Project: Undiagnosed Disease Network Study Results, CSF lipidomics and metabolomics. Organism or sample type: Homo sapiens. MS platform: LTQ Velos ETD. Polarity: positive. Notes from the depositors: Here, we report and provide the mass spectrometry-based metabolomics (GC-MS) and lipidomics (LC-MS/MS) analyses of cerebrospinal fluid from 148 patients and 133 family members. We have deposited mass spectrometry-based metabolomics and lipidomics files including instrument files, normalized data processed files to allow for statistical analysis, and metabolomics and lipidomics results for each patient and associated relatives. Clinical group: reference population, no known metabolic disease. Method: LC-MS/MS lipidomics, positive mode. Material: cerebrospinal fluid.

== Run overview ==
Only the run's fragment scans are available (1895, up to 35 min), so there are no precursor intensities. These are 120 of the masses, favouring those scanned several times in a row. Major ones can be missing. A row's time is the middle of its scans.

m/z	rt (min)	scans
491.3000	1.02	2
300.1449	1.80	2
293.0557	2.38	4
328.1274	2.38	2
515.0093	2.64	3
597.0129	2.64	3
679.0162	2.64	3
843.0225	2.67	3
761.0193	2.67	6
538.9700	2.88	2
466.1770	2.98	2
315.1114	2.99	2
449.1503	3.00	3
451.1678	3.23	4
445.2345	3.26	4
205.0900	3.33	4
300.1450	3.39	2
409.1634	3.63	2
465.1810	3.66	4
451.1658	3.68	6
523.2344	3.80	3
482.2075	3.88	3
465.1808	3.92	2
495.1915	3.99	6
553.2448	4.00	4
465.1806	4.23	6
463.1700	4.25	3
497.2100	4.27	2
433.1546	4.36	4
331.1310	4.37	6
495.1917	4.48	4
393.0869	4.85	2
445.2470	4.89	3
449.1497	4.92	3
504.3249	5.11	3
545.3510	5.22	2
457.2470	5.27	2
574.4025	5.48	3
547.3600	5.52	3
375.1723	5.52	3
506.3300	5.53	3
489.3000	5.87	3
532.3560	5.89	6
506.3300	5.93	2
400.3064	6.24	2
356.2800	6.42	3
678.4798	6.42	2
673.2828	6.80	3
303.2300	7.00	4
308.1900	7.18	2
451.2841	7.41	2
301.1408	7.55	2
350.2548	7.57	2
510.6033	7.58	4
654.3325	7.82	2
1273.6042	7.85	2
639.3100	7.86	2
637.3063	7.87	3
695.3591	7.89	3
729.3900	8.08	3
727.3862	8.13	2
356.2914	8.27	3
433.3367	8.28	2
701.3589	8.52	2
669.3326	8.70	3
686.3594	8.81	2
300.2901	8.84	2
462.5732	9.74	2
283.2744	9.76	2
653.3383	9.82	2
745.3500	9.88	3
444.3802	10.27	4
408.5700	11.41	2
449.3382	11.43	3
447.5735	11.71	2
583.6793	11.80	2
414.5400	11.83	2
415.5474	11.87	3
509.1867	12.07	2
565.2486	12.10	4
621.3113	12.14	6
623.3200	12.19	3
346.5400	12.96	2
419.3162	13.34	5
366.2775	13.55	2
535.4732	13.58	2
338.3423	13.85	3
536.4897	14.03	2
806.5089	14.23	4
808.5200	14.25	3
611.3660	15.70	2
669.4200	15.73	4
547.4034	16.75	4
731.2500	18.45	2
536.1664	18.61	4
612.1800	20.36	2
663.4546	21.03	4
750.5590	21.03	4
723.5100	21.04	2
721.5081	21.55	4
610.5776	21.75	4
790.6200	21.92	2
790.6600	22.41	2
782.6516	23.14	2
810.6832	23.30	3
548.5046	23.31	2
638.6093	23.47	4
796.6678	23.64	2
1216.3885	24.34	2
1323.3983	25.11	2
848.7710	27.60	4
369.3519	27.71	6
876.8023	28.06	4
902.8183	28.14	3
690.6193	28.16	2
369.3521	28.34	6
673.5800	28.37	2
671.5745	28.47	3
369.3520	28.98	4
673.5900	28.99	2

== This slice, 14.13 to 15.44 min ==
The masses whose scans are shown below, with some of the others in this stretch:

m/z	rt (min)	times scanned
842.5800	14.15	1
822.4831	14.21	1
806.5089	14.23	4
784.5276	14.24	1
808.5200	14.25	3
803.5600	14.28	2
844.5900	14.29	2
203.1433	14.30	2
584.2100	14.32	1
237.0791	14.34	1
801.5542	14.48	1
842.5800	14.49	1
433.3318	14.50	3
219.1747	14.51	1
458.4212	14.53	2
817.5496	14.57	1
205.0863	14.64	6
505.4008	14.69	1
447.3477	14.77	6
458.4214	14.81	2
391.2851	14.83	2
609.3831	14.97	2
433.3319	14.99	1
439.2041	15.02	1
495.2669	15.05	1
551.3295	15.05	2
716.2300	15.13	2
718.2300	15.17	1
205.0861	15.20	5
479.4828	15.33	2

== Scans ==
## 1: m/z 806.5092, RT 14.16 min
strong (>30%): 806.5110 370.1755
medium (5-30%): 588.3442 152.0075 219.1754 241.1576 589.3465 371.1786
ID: Tentatively CC(C)Cc1cc(Cn2c(=O)n(Cc3cc(CC(C)C)c(O)c(C(C)(C)C)c3)c(=O)n(Cc3cc(CC(C)C)c(O)c(C(C)(C)C)c3)c2=O)cc(C(C)(C)C)c1O or a related isomer (C48H69N3O6, [M+Na]+).
Peaks:
- m/z 806.5110 precursor
- m/z 219.1754 C15H23O+
- m/z 152.0075 C3H3N3NaO3+

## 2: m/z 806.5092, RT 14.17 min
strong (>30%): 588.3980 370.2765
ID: C48H69N3NaO6+; most likely C48H69N3O6 as [M+Na]+. No structure assigned. This scan alone may not settle the call.
Peaks:
- m/z 370.2765 C24H36NO2+

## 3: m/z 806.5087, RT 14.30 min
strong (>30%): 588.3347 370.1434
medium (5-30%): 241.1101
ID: C48H69N3NaO6+; most likely C48H69N3O6 as [M+Na]+. No structure assigned. Likely class: Benzene and substituted derivatives. This scan alone may not settle the call.

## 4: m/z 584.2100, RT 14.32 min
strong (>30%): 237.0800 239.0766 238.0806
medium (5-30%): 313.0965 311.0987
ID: Ranked ion formulas (unconfirmed): C28H35NNaO11+ 0.33. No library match.

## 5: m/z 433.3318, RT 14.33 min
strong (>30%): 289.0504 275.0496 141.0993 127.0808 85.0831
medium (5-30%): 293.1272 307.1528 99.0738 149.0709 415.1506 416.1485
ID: Ion formula probably C27H45O4+. This scan alone may not settle the call. Some main peaks are unassigned, so the spectrum may be mixed.

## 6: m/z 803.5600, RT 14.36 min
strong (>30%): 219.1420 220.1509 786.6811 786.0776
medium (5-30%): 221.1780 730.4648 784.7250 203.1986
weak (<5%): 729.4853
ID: Ion formula probably C48H73N4O6+. What was isolated is the M+2 isotope of that ion.

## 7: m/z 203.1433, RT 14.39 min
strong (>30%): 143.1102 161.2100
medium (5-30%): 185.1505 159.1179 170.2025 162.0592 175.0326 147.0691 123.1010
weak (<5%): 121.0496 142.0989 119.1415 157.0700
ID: Ion formula probably C14H19O+. This scan alone may not settle the call. Some main peaks are unassigned, so the spectrum may be mixed.

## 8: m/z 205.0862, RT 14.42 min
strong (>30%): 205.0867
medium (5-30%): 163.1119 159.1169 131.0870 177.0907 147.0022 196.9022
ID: Ion formula probably C12H13O3+. This scan alone may not settle the call.

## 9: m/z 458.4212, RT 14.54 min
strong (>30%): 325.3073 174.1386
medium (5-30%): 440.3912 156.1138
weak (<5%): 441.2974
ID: Ion formula C27H56NO4+; adduct and structure open. This scan alone may not settle the call.

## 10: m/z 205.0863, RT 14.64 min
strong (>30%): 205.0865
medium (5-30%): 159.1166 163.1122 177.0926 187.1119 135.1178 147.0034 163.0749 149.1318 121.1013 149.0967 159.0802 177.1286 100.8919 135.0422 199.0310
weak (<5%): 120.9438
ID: Ion formula probably C12H13O3+. This scan alone may not settle the call.

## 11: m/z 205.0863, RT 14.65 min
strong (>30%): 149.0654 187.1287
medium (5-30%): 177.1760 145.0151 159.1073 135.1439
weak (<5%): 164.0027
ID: Ion formula probably C12H13O3+. This scan alone may not settle the call. Some main peaks are unassigned, so the spectrum may be mixed.

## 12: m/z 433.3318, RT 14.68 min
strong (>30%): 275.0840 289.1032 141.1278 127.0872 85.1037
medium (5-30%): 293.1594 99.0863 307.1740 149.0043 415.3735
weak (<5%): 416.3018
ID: Ion formula probably C27H45O4+. This scan alone may not settle the call. Some main peaks are unassigned, so the spectrum may be mixed.

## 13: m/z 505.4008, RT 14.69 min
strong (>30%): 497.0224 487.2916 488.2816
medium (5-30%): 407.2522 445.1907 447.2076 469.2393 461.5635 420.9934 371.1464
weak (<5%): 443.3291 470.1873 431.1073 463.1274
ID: Ion formula probably C30H53N2O4+. This scan alone may not settle the call. Some main peaks are unassigned, so the spectrum may be mixed.

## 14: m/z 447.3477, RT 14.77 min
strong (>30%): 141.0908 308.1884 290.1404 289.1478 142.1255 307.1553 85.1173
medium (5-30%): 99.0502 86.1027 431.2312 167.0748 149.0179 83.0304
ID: Ion formula probably C28H47O4+. Some main peaks are unassigned, so the spectrum may be mixed.

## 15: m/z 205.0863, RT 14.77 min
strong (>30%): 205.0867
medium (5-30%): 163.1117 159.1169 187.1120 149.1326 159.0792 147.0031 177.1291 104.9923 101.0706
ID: Ion formula probably C12H13O3+. This scan alone may not settle the call.

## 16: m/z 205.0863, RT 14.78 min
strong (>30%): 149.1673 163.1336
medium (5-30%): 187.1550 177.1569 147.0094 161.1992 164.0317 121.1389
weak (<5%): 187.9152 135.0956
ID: Ion formula probably C12H13O3+. This scan alone may not settle the call. Some main peaks are unassigned, so the spectrum may be mixed.

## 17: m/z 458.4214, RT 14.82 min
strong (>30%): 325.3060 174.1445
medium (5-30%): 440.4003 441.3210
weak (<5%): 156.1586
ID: Ion formula C27H56NO4+; adduct and structure open. This scan alone may not settle the call.

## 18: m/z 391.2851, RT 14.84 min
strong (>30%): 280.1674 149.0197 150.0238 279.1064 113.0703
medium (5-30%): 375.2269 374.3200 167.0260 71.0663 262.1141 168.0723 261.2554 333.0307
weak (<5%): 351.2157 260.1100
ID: Ion formula probably C24H39O4+. Some main peaks are unassigned, so the spectrum may be mixed.

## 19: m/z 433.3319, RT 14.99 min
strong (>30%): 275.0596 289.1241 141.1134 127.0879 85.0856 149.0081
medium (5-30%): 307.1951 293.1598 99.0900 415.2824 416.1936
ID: Ion formula probably C27H45O4+. This scan alone may not settle the call. Some main peaks are unassigned, so the spectrum may be mixed.

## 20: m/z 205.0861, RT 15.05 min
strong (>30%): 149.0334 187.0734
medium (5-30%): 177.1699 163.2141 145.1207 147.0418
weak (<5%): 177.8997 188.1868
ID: Ion formula probably C12H13O3+. This scan alone may not settle the call. Some main peaks are unassigned, so the spectrum may be mixed.

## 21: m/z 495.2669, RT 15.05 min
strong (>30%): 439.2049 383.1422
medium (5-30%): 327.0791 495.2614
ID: [M+H]+ of C30H39O4P; best candidate, uncertain: tris(4-tert-butylphenyl) phosphate, CC(C)(C)c1ccc(OP(=O)(Oc2ccc(C(C)(C)C)cc2)Oc2ccc(C(C)(C)C)cc2)cc1. Likely class: Organic phosphoric acids and derivatives.
Peaks:
- m/z 495.2614 precursor
- m/z 439.2049 C26H32O4P+
- m/z 383.1422 C22H24O4P+
- m/z 327.0791 C18H16O4P+
Structure candidates for C30H39O4P [M+H]+, most likely first:
- 0.53 tris(4-tert-butylphenyl) phosphate, CC(C)(C)c1ccc(OP(=O)(Oc2ccc(C(C)(C)C)cc2)Oc2ccc(C(C)(C)C)cc2)cc1
- 0.09 Tris(tert-butylphenyl) phosphate, CC(C)(C)c1ccccc1OP(=O)(Oc1ccccc1C(C)(C)C)Oc1ccccc1C(C)(C)C
- 0.06 tris[4-(2-methylpropyl)phenyl] phosphate, CC(C)Cc1ccc(OP(=O)(Oc2ccc(CC(C)C)cc2)Oc2ccc(CC(C)C)cc2)cc1
- 0.32 other

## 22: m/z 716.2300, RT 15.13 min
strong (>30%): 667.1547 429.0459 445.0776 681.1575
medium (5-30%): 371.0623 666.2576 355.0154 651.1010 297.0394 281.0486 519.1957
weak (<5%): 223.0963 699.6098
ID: Likely siloxane background ion. This scan alone may not settle the call.

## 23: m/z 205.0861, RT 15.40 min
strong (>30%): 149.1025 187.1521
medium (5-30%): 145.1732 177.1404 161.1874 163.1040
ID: Ion formula probably C12H13O3+. This scan alone may not settle the call. Some main peaks are unassigned, so the spectrum may be mixed.

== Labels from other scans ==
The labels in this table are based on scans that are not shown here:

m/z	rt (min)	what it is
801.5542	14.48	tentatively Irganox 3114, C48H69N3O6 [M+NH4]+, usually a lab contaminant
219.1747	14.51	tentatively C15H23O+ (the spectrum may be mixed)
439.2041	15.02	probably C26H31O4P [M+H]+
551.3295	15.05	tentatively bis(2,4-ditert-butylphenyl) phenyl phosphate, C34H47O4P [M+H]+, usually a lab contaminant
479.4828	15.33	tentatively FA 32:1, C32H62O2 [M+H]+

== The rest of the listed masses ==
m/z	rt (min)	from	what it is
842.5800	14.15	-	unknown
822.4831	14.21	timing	probably [M+K]+ of the molecule that gives 806.5089 (C48H69N3O6), usually a lab contaminant
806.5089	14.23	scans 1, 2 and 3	tentatively CC(C)Cc1cc(Cn2c(=O)n(Cc3cc(CC(C)C)c(O)c(C(C)(C)C)c3)c(=O)n(Cc3cc(CC(C)C)c(O)c(C(C)(C)C)c3)c2=O)cc(C(C)(C)C)c1O or an isomer, C48H69N3O6 [M+Na]+, usually a lab contaminant
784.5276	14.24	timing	probably [M+H]+ of the molecule that gives 806.5089 (C48H69N3O6), usually a lab contaminant
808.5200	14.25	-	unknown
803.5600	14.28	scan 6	perhaps an isotope peak of C48H73N4O6+
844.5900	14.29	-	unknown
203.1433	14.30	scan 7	tentatively C14H19O+ (the spectrum may be mixed)
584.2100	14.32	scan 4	unknown
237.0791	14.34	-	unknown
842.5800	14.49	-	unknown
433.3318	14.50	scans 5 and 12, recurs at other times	tentatively C27H45O4+ (the spectrum may be mixed) (perhaps background, or a peak's tail)
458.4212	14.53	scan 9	probably C27H56NO4+
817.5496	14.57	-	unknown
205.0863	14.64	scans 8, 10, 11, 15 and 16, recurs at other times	tentatively C12H13O3+ (perhaps background, or a peak's tail)
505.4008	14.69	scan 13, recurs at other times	tentatively C30H53N2O4+ (the spectrum may be mixed) (perhaps background, or a peak's tail)
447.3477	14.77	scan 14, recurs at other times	tentatively C28H47O4+ (the spectrum may be mixed) (perhaps background, or a peak's tail)
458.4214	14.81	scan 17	probably C27H56NO4+
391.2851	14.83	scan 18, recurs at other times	tentatively C24H39O4+ (the spectrum may be mixed) (perhaps background, or a peak's tail)
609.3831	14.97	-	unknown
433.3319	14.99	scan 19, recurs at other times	tentatively C27H45O4+ (the spectrum may be mixed) (perhaps background, or a peak's tail)
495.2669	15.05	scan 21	tentatively tris(4-tert-butylphenyl) phosphate, C30H39O4P [M+H]+, usually a lab contaminant
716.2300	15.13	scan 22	probably a siloxane background ion
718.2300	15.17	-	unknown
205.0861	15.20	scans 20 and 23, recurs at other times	tentatively C12H13O3+ (the spectrum may be mixed) (perhaps background, or a peak's tail)

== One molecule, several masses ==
- At 14.23 min, 3 masses probably come from one molecule, tentatively CC(C)Cc1cc(Cn2c(=O)n(Cc3cc(CC(C)C)c(O)c(C(C)(C)C)c3)c(=O)n(Cc3cc(CC(C)C)c(O)c(C(C)(C)C)c3)c2=O)cc(C(C)(C)C)c1O or an isomer (C48H69N3O6), usually a lab contaminant: 806.5089 [M+Na]+, 784.5276 [M+H]+ and 822.4831 [M+K]+.